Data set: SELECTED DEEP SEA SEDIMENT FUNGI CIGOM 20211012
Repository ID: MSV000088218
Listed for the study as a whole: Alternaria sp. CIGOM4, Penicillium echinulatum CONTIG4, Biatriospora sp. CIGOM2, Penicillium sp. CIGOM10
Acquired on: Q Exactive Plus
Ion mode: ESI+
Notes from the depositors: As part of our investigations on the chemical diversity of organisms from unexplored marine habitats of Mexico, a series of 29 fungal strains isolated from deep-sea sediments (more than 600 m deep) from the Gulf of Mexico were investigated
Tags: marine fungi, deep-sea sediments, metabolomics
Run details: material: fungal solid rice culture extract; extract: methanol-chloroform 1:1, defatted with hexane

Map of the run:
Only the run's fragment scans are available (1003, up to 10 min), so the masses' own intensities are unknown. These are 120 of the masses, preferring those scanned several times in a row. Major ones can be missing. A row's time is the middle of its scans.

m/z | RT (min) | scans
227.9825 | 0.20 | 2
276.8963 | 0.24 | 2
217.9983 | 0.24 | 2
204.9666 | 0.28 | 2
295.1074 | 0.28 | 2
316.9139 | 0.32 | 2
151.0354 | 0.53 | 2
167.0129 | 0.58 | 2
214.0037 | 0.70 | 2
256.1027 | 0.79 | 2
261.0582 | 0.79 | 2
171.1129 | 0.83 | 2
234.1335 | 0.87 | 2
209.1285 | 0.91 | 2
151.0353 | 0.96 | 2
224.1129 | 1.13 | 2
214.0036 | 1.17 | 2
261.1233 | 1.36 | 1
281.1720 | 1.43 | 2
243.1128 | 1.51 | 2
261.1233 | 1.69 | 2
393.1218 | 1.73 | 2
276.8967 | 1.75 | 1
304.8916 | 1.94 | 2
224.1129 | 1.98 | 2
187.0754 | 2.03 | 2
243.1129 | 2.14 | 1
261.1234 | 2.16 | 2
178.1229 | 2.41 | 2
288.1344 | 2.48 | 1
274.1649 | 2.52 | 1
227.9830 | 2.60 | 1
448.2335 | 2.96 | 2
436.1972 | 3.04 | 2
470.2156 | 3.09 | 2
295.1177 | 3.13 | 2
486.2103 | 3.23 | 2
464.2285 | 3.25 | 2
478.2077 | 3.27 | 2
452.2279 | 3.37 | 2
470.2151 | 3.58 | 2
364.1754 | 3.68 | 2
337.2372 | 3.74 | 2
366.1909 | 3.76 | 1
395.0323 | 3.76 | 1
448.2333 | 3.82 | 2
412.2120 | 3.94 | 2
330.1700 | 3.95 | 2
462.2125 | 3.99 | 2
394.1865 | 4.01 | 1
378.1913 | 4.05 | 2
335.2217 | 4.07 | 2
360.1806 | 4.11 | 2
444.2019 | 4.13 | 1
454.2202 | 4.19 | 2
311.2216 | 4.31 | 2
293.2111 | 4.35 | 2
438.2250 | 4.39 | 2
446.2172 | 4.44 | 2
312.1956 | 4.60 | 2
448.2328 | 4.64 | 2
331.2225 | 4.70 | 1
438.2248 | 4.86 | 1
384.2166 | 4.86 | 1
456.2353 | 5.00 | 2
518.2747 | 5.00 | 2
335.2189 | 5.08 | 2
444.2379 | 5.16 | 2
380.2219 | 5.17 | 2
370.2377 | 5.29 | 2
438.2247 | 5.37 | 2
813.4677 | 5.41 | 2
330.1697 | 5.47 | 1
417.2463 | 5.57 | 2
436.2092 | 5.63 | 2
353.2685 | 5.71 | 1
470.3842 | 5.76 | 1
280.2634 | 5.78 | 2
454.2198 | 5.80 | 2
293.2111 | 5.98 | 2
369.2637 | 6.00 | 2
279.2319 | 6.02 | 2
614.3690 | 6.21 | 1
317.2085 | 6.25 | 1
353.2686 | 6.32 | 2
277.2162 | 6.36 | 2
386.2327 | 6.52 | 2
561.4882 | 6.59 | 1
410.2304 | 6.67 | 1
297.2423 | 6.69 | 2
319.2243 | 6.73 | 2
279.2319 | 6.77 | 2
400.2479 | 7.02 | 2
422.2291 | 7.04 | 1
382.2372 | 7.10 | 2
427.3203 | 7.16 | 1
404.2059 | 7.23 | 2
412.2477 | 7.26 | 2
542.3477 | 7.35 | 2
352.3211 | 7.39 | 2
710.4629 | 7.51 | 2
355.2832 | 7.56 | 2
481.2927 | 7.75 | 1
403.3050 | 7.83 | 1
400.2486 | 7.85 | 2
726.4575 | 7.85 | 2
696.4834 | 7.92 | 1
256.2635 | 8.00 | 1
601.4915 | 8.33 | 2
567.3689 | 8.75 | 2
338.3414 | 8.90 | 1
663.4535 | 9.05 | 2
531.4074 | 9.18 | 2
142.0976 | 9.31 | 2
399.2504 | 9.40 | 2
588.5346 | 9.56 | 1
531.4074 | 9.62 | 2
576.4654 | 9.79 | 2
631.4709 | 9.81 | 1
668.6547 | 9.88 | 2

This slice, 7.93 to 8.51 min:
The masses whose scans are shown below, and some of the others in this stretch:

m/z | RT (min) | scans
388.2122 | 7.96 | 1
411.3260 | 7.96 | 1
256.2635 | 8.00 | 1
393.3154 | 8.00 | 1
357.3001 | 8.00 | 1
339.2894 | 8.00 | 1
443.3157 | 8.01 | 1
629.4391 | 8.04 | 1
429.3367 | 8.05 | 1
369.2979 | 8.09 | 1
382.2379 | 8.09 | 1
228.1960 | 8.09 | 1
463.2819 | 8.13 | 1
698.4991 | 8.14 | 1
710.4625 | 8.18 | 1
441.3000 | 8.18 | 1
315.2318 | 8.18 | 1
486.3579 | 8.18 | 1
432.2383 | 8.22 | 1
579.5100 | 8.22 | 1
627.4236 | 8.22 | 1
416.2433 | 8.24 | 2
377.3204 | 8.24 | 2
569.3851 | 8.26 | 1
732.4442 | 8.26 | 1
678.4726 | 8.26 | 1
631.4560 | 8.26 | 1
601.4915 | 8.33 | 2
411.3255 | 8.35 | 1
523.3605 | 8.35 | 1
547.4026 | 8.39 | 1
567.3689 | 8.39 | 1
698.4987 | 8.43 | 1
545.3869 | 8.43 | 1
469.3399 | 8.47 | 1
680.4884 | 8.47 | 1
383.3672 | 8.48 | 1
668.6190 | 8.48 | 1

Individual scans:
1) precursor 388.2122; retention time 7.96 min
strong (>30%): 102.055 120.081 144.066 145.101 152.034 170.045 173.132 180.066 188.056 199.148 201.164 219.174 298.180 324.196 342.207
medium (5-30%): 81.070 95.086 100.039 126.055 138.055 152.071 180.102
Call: Ion formula C22H30NO5+; adduct and structure open. Estimated probability 1.00.
Peak assignments: 81.070 = C6H9+ | 95.086 = C7H11+ | 100.039 = C4H6NO2+ | 102.055 = C4H8NO2+ | 120.081 = C8H10N+ | 126.055 = C6H8NO2+ | 138.055 = C7H8NO2+ | 144.066 = C6H10NO3+ | 145.101 = C11H13+ | 152.034 = C7H6NO3+ | 152.071 = C8H10NO2+ | 170.045 = C7H8NO4+ | 173.132 = C13H17+ | 180.066 = C9H10NO3+ | 180.102 = C10H14NO2+ | 188.056 = C7H10NO5+ | 199.148 = C15H19+ | 201.164 = C15H21+ | 219.174 = C15H23O+ | 298.180 = C19H24NO2+ (C3H6O3 lost) | 324.196 = C21H26NO2+ (CH2O2 + H2O lost) | 342.207 = C21H28NO3+ (CH2O2 lost)

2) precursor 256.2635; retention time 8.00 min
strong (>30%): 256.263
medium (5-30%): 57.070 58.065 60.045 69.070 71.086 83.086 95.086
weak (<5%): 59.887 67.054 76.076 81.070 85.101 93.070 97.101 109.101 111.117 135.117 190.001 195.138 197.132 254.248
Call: Tentative composition C16H34NO+. The call may need more than this one scan. Estimated probability 0.78.
Peak assignments: 57.070 = C4H9+ | 58.065 = C3H8N+ | 60.045 = C2H6NO+ | 67.054 = C5H7+ | 69.070 = C5H9+ | 71.086 = C5H11+ | 76.076 = C3H10NO+ | 81.070 = C6H9+ | 83.086 = C6H11+ | 85.101 = C6H13+ | 93.070 = C7H9+ | 95.086 = C7H11+ | 97.101 = C7H13+ | 109.101 = C8H13+ | 111.117 = C8H15+ | 135.117 = C10H15+ | 256.263 = C16H34NO+ (precursor)
Ranked candidates for C16H34NO [M]+: CCCCCCCCCC(=O)CCC[N+](C)(C)C (in silico): 0.14 | something else: 0.86

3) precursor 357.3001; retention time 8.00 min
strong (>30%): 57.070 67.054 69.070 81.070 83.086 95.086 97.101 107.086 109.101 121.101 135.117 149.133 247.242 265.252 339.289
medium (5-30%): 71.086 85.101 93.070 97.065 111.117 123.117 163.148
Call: A weak lead: MG 18:1, C21H40O4, [M+H]+. Estimated probability 0.51.
Peak assignments: 57.070 = C4H9+ | 67.054 = C5H7+ | 69.070 = C5H9+ | 71.086 = C5H11+ | 81.070 = C6H9+ | 83.086 = C6H11+ | 85.101 = C6H13+ | 93.070 = C7H9+ | 95.086 = C7H11+ | 97.065 = C6H9O+ | 97.101 = C7H13+ | 107.086 = C8H11+ | 109.101 = C8H13+ | 111.117 = C8H15+ | 121.101 = C9H13+ | 123.117 = C9H15+ | 135.117 = C10H15+ | 149.133 = C11H17+ | 163.148 = C12H19+ | 247.242 = C18H31+ | 265.252 = C18H33O+ (C3H8O3 lost) | 339.289 = C21H39O3+ (H2O lost)

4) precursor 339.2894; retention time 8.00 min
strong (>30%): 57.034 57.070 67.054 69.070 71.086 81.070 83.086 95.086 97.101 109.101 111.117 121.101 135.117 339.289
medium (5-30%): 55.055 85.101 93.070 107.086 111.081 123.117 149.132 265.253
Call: Comes out with scan 3, and the two masses fit one molecule, C21H40O4, as [M+H]+ there and [M+H-H2O]+ here. So this ion is probably C21H39O3+.
Peak assignments: 55.055 = C4H7+ | 57.034 = C3H5O+ | 57.070 = C4H9+ | 67.054 = C5H7+ | 69.070 = C5H9+ | 71.086 = C5H11+ | 81.070 = C6H9+ | 83.086 = C6H11+ | 85.101 = C6H13+ | 93.070 = C7H9+ | 95.086 = C7H11+ | 97.101 = C7H13+ | 107.086 = C8H11+ | 109.101 = C8H13+ | 111.081 = C7H11O+ | 111.117 = C8H15+ | 121.101 = C9H13+ | 123.117 = C9H15+ | 135.117 = C10H15+ | 149.132 = C11H17+ | 265.253 = C18H33O+ (C3H6O2 lost) | 339.289 = C21H39O3+ (precursor)

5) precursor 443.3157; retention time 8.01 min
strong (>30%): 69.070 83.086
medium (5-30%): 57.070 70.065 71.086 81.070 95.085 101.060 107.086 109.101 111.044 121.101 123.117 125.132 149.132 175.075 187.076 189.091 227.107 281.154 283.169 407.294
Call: Losses from the precursor: 2 H2O to 407.294. Fragments with one fitting formula: 149.132 C11H17+, 125.132 C9H17+, 123.117 C9H15+, 121.101 C9H13+, 111.044 C6H7O2+, 109.101 C8H13+, 107.086 C8H11+, 101.060 C5H9O2+, 95.085 C7H11+, 83.086 C6H11+, 81.070 C6H9+, 71.086 C5H11+, 70.065 C4H8N+, 69.070 C5H9+, 57.070 C4H9+.

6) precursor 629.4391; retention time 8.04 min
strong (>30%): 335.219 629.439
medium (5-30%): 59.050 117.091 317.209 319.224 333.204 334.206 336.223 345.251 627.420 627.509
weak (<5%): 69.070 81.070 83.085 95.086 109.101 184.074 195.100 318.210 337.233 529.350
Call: Ion C36H62NaO7+, likely [M+Na]+ of C36H62O7; structure open. Estimated probability 0.73.
Peak assignments: 59.050 = C3H7O+ | 81.070 = C6H9+ | 95.086 = C7H11+ | 109.101 = C8H13+ | 117.091 = C6H13O2+ | 195.100 = C9H16NaO3+ | 317.209 = C18H30NaO3+ | 319.224 = C18H32NaO3+ | 333.204 = C18H30NaO4+ | 335.219 = C18H32NaO4+ | 629.439 = C36H62NaO7+ (precursor)

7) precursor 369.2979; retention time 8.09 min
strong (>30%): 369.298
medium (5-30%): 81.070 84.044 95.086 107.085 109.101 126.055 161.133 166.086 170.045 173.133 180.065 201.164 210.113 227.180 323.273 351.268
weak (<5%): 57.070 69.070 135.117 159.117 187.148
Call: Fragments with one fitting formula: 135.117 C10H15+, 126.055 C6H8NO2+, 109.101 C8H13+, 107.085 C8H11+, 95.086 C7H11+, 84.044 C4H6NO+, 81.070 C6H9+, 69.070 C5H9+, 57.070 C4H9+.

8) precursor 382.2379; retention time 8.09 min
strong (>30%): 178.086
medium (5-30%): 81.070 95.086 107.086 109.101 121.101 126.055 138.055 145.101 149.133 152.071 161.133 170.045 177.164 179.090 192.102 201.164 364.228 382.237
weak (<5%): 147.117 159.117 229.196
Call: Ion formula C24H32NO3+; adduct and structure open. Estimated probability 1.00.
Peak assignments: 81.070 = C6H9+ | 95.086 = C7H11+ | 107.086 = C8H11+ | 109.101 = C8H13+ | 121.101 = C9H13+ | 126.055 = C6H8NO2+ | 138.055 = C7H8NO2+ | 145.101 = C11H13+ | 147.117 = C11H15+ | 149.133 = C11H17+ | 152.071 = C8H10NO2+ | 177.164 = C13H21+ | 178.086 = C10H12NO2+ | 192.102 = C11H14NO2+ | 201.164 = C15H21+ | 229.196 = C17H25+ | 364.228 = C24H30NO2+ (H2O lost) | 382.237 = C24H32NO3+ (precursor)
Ranked candidates: CC=CC=CC1C=CC2CC(C)CCC2C1(C)C(=O)c1c(O)[nH]c(C(C)O)c1O as [M+H-H2O]+: 0.06 | CC=CC=CC1C=CC2CC(C)CCC2C1(C)C(=O)C1=C(O)C(=CC)NC1=O as [M+H]+ (in silico): 0.04 | something else: 0.90

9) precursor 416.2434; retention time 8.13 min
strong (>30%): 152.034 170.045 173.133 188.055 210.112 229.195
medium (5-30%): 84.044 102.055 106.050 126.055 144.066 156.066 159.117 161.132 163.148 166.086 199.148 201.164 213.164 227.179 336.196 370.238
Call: Ion C24H34NO5+, likely [M+H]+ of C24H33NO5; structure open. Estimated probability 0.97.
Peak assignments: 84.044 = C4H6NO+ | 102.055 = C4H8NO2+ | 106.050 = C3H8NO3+ | 126.055 = C6H8NO2+ | 144.066 = C6H10NO3+ | 152.034 = C7H6NO3+ | 156.066 = C7H10NO3+ | 163.148 = C12H19+ | 166.086 = C9H12NO2+ | 170.045 = C7H8NO4+ | 173.133 = C13H17+ | 188.055 = C7H10NO5+ | 199.148 = C15H19+ | 201.164 = C15H21+ | 210.112 = C11H16NO3+ | 213.164 = C16H21+ | 227.179 = C17H23+ | 229.195 = C17H25+ | 336.196 = C22H26NO2+ | 370.238 = C23H32NO3+ (CH2O2 lost)

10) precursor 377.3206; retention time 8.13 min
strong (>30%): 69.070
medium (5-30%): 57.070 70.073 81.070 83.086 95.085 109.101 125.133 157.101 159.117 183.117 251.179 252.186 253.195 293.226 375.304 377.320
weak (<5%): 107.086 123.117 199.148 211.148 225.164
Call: Ion formula C28H41+; adduct and structure open. Estimated probability 1.00. Likely class: Steroids and steroid derivatives.
Peak assignments: 57.070 = C4H9+ | 69.070 = C5H9+ | 81.070 = C6H9+ | 83.086 = C6H11+ | 95.085 = C7H11+ | 107.086 = C8H11+ | 109.101 = C8H13+ | 125.133 = C9H17+ | 157.101 = C12H13+ | 183.117 = C14H15+ | 199.148 = C15H19+ | 211.148 = C16H19+ | 225.164 = C17H21+ | 251.179 = C19H23+ | 253.195 = C19H25+ | 293.226 = C22H29+ (C6H12 lost) | 377.320 = C28H41+ (precursor)

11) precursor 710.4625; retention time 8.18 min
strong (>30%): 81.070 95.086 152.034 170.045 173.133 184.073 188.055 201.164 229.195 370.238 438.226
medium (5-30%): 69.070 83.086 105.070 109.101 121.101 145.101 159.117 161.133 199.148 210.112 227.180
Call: Candidate ion formulas, none certain: C42H64NO8+ 0.69. If right, neutral C42H63NO8, [M+H]+. Under C42H64NO8+: fragment formulas: 370.238 C23H32NO3+, 229.195 C17H25+, 227.180 C17H23+, 210.112 C11H16NO3+, 201.164 C15H21+, 199.148 C15H19+, 188.055 C7H10NO5+, 173.133 C13H17+, 170.045 C7H8NO4+, 152.034 C7H6NO3+, 145.101 C11H13+, 121.101 C9H13+, 109.101 C8H13+, 105.070 C8H9+, 95.086 C7H11+, 83.086 C6H11+, 81.070 C6H9+, 69.070 C5H9+.

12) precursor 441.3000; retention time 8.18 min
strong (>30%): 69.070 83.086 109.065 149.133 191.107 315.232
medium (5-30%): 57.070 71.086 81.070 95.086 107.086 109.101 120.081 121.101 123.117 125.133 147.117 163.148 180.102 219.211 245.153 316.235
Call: Fragments with one fitting formula: 163.148 C12H19+, 149.133 C11H17+, 147.117 C11H15+, 125.133 C9H17+, 123.117 C9H15+, 121.101 C9H13+, 120.081 C8H10N+, 109.101 C8H13+, 109.065 C7H9O+, 107.086 C8H11+, 95.086 C7H11+, 83.086 C6H11+, 81.070 C6H9+, 71.086 C5H11+, 69.070 C5H9+, 57.070 C4H9+.

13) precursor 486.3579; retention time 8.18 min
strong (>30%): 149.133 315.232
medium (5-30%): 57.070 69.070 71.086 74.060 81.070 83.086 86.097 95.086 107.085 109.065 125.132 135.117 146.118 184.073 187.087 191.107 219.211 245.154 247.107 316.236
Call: Candidate ion formulas, none certain: C30H48NO4+ 0.80. Under C30H48NO4+: fragment formulas: 315.232 C21H31O2+, 245.154 C16H21O2+, 219.211 C16H27+, 191.107 C12H15O2+, 149.133 C11H17+, 146.118 C7H16NO2+, 135.117 C10H15+, 125.132 C9H17+, 109.065 C7H9O+, 107.085 C8H11+, 95.086 C7H11+, 86.097 C5H12N+, 83.086 C6H11+, 81.070 C6H9+, 74.060 C3H8NO+, 71.086 C5H11+, 69.070 C5H9+, 57.070 C4H9+.

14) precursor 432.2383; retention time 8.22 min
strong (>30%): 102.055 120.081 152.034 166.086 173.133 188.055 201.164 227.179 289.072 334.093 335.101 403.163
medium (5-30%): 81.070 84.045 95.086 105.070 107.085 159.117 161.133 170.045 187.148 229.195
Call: Ion C24H34NO6+, likely [M+H]+ of C24H33NO6; structure open. Estimated probability 0.95.
Peak assignments: 81.070 = C6H9+ | 84.045 = C4H6NO+ | 95.086 = C7H11+ | 102.055 = C4H8NO2+ | 105.070 = C8H9+ | 107.085 = C8H11+ | 120.081 = C8H10N+ | 152.034 = C7H6NO3+ | 166.086 = C9H12NO2+ | 170.045 = C7H8NO4+ | 173.133 = C13H17+ | 187.148 = C14H19+ | 188.055 = C7H10NO5+ | 201.164 = C15H21+ | 227.179 = C17H23+ | 229.195 = C17H25+

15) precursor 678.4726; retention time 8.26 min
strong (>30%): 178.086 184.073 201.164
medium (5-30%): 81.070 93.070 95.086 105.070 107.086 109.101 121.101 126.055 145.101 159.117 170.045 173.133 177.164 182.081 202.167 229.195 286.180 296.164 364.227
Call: Candidate ion formulas, none certain: C42H64NO6+ 0.65. Under C42H64NO6+: peaks explained: 364.227 C24H30NO2+, 296.164 C19H22NO2+, 286.180 C18H24NO2+, 229.195 C17H25+, 201.164 C15H21+, 182.081 C9H12NO3+, 178.086 C10H12NO2+, 177.164 C13H21+, 173.133 C13H17+, 170.045 C7H8NO4+, 145.101 C11H13+, 121.101 C9H13+, 109.101 C8H13+, 107.086 C8H11+, 105.070 C8H9+, 95.086 C7H11+, 93.070 C7H9+, 81.070 C6H9+.

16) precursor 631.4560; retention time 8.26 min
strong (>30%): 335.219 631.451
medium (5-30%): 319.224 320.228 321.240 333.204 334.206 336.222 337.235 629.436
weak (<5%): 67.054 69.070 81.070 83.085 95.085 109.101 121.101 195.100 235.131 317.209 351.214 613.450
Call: Fragments with one fitting formula: 121.101 C9H13+, 109.101 C8H13+, 95.085 C7H11+, 83.085 C6H11+, 81.070 C6H9+, 69.070 C5H9+, 67.054 C5H7+.

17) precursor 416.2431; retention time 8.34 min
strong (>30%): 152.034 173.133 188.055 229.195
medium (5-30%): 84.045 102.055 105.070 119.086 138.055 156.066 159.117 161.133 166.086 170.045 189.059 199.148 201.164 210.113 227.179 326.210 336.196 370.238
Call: Ion formula C24H34NO5+; adduct and structure open. Estimated probability 1.00.
Peak assignments: 84.045 = C4H6NO+ | 102.055 = C4H8NO2+ | 105.070 = C8H9+ | 119.086 = C9H11+ | 138.055 = C7H8NO2+ | 152.034 = C7H6NO3+ | 156.066 = C7H10NO3+ | 166.086 = C9H12NO2+ | 170.045 = C7H8NO4+ | 173.133 = C13H17+ | 188.055 = C7H10NO5+ | 199.148 = C15H19+ | 201.164 = C15H21+ | 210.113 = C11H16NO3+ | 227.179 = C17H23+ | 229.195 = C17H25+ | 336.196 = C22H26NO2+ | 370.238 = C23H32NO3+ (CH2O2 lost)

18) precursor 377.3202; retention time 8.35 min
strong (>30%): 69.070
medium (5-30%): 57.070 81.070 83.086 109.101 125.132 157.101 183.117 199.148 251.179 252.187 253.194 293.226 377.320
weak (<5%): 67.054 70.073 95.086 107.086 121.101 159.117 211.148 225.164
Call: Ion formula C28H41+; adduct and structure open. Estimated probability 1.00.
Peak assignments: 57.070 = C4H9+ | 69.070 = C5H9+ | 81.070 = C6H9+ | 83.086 = C6H11+ | 95.086 = C7H11+ | 109.101 = C8H13+ | 125.132 = C9H17+ | 157.101 = C12H13+ | 183.117 = C14H15+ | 199.148 = C15H19+ | 211.148 = C16H19+ | 251.179 = C19H23+ | 252.187 = C19H24+• | 253.194 = C19H25+ | 293.226 = C22H29+ (C6H12 lost) | 377.320 = C28H41+ (precursor)

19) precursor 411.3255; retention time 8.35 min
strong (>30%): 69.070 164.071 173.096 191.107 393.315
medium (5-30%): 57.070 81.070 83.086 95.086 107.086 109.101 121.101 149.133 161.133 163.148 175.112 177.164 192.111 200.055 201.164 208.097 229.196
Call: Ion C28H43O2+, likely [M+H]+ of C28H42O2; structure open. Estimated probability 0.81.
Peak assignments: 57.070 = C4H9+ | 69.070 = C5H9+ | 81.070 = C6H9+ | 83.086 = C6H11+ | 95.086 = C7H11+ | 107.086 = C8H11+ | 109.101 = C8H13+ | 121.101 = C9H13+ | 149.133 = C11H17+ | 163.148 = C12H19+ | 173.096 = C12H13O+ | 175.112 = C12H15O+ | 177.164 = C13H21+ | 191.107 = C12H15O2+ | 201.164 = C15H21+ | 229.196 = C17H25+ | 393.315 = C28H41O+ (H2O lost)
Ranked candidates: C=C(CCC(C)C1CCC2C3=C(CCC21C)C1(C)CCC(O)CC1=CC3=O)C(C)C as [M+H]+ (in silico): 0.12 | Ergosterol peroxide, CC(C)C(C)C=CC(C)C1CCC2C1(C)CCC1C23C=CC2(CC(O)CCC12C)OO3 as [M+H-H2O]+: 0.03 | something else: 0.85

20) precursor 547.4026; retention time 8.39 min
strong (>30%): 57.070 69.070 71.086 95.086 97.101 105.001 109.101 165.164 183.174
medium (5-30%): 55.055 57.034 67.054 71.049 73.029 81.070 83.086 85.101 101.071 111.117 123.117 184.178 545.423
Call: Ion C30H59O6S+, likely [M+H]+ of C30H58O6S; structure open. Estimated probability 0.75.
Peak assignments: 55.055 = C4H7+ | 57.034 = C3H5O+ | 57.070 = C4H9+ | 67.054 = C5H7+ | 69.070 = C5H9+ | 71.049 = C4H7O+ | 71.086 = C5H11+ | 73.029 = C3H5O2+ | 81.070 = C6H9+ | 83.086 = C6H11+ | 85.101 = C6H13+ | 95.086 = C7H11+ | 97.101 = C7H13+ | 105.001 = C3H5O2S+ | 109.101 = C8H13+ | 111.117 = C8H15+ | 123.117 = C9H15+ | 165.164 = C12H21+ | 183.174 = C12H23O+
Ranked candidates for C30H58O6S [M+H]+: CCCCCCCCCCC(O)COC(=O)CCSCCC(=O)OCC(O)CCCCCCCCCC (in silico): 0.08 | O=C(CCSCCC(=O)OCCCCCCCCCCCCO)OCCCCCCCCCCCCO (in silico): 0.03 | something else: 0.89

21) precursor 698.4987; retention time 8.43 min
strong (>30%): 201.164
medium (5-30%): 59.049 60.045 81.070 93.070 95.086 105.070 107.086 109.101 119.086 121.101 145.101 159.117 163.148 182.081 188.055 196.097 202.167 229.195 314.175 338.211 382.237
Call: Tentative composition C42H68NO7+. Estimated probability 0.63.
Peak assignments: 59.049 = C3H7O+ | 60.045 = C2H6NO+ | 81.070 = C6H9+ | 93.070 = C7H9+ | 95.086 = C7H11+ | 105.070 = C8H9+ | 107.086 = C8H11+ | 109.101 = C8H13+ | 119.086 = C9H11+ | 121.101 = C9H13+ | 145.101 = C11H13+ | 163.148 = C12H19+ | 182.081 = C9H12NO3+ | 188.055 = C7H10NO5+ | 196.097 = C10H14NO3+ | 201.164 = C15H21+ | 229.195 = C17H25+ | 314.175 = C19H24NO3+ | 338.211 = C22H28NO2+ | 382.237 = C24H32NO3+

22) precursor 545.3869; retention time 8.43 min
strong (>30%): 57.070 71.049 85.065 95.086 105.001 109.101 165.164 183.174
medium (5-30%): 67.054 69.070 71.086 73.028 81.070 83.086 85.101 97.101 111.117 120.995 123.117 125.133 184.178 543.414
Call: Candidate ion formulas, none certain: C30H57O6S+ 0.79. If right, neutral C30H56O6S, [M+H]+. Under C30H57O6S+: fragments: 183.174 C12H23O+, 165.164 C12H21+, 125.133 C9H17+, 123.117 C9H15+, 120.995 C3H5O3S+, 111.117 C8H15+, 109.101 C8H13+, 105.001 C3H5O2S+, 97.101 C7H13+, 95.086 C7H11+, 85.101 C6H13+, 85.065 C5H9O+, 83.086 C6H11+, 81.070 C6H9+, 73.028 C3H5O2+, 71.086 C5H11+, 71.049 C4H7O+, 69.070 C5H9+, 67.054 C5H7+, 57.070 C4H9+.

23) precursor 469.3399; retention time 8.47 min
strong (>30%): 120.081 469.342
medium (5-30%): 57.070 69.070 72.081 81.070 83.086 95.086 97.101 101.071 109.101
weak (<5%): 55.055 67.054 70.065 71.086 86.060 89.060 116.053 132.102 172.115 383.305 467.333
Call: Fragments with one fitting formula: 120.081 C8H10N+, 109.101 C8H13+, 101.071 C4H9N2O+, 97.101 C7H13+, 95.086 C7H11+, 83.086 C6H11+, 81.070 C6H9+, 72.081 C4H10N+, 69.070 C5H9+, 67.054 C5H7+, 57.070 C4H9+.

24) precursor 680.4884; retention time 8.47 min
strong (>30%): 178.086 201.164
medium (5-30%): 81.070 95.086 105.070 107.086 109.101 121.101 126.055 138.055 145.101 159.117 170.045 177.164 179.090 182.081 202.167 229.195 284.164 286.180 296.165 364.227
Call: Candidate ion formulas, none certain: C42H66NO6+ 0.71. If right, neutral C42H62O6, [M+NH4]+. Under C42H66NO6+: assigned product ions: 364.227 C24H30NO2+, 296.165 C19H22NO2+, 286.180 C18H24NO2+, 284.164 C18H22NO2+, 229.195 C17H25+, 201.164 C15H21+, 182.081 C9H12NO3+, 178.086 C10H12NO2+, 177.164 C13H21+, 170.045 C7H8NO4+, 145.101 C11H13+, 121.101 C9H13+, 109.101 C8H13+, 107.086 C8H11+, 105.070 C8H9+, 95.086 C7H11+, 81.070 C6H9+.

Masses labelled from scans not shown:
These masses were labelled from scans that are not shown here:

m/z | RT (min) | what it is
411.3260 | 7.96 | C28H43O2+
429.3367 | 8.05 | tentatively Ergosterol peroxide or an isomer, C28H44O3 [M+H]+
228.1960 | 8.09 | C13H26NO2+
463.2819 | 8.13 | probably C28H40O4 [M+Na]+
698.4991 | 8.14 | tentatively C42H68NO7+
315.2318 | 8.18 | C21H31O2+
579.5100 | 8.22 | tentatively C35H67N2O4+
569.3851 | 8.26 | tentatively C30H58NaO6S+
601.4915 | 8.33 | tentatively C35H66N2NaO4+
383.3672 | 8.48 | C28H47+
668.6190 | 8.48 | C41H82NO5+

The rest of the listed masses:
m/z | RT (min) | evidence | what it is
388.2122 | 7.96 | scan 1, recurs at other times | C22H30NO5+ (perhaps background, or a peak's tail)
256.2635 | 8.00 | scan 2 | tentatively C16H34NO+
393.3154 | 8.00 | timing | probably [M+H-2H2O]+ of the molecule that gives 429.3367 (tentatively Ergosterol peroxide or an isomer)
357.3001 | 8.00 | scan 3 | tentatively MG 18:1, C21H40O4 [M+H]+
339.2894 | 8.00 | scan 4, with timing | probably [M+H-H2O]+ of the molecule that gives 357.3001 (tentatively MG 18:1)
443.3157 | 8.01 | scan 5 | unknown
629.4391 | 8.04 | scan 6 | probably C36H62O7 [M+Na]+
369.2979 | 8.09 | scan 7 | unknown
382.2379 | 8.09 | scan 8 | C24H32NO3+
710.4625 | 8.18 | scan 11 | unknown
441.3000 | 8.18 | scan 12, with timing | probably [M+H]+ of the molecule that gives 463.2819 (C28H40O4)
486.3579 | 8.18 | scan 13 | unknown
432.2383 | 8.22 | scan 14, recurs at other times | probably C24H33NO6 [M+H]+ (perhaps background, or a peak's tail)
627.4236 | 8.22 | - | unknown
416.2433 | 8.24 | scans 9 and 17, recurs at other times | probably C24H33NO5 [M+H]+ (perhaps background, or a peak's tail)
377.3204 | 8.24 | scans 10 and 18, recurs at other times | C28H41+ (perhaps background, or a peak's tail)
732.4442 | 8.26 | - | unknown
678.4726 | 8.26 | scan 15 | unknown
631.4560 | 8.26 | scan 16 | unknown
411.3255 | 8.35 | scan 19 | probably C28H42O2 [M+H]+
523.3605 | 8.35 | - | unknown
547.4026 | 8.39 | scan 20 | probably C30H58O6S [M+H]+
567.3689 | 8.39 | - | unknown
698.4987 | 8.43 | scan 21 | tentatively C42H68NO7+
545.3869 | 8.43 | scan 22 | unknown
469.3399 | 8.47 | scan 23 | unknown
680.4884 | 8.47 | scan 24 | unknown

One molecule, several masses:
- At 8.00 min, 2 masses probably come from one molecule, tentatively MG 18:1 (C21H40O4): 357.3001 [M+H]+ and 339.2894 [M+H-H2O]+.
- At 8.05 min, 2 masses probably come from one molecule, tentatively Ergosterol peroxide or an isomer (C28H44O3): 429.3367 [M+H]+ and 393.3154 [M+H-2H2O]+.
- At 8.13 min, 2 masses probably come from one molecule, C28H40O4: 463.2819 [M+Na]+ and 441.3000 [M+H]+.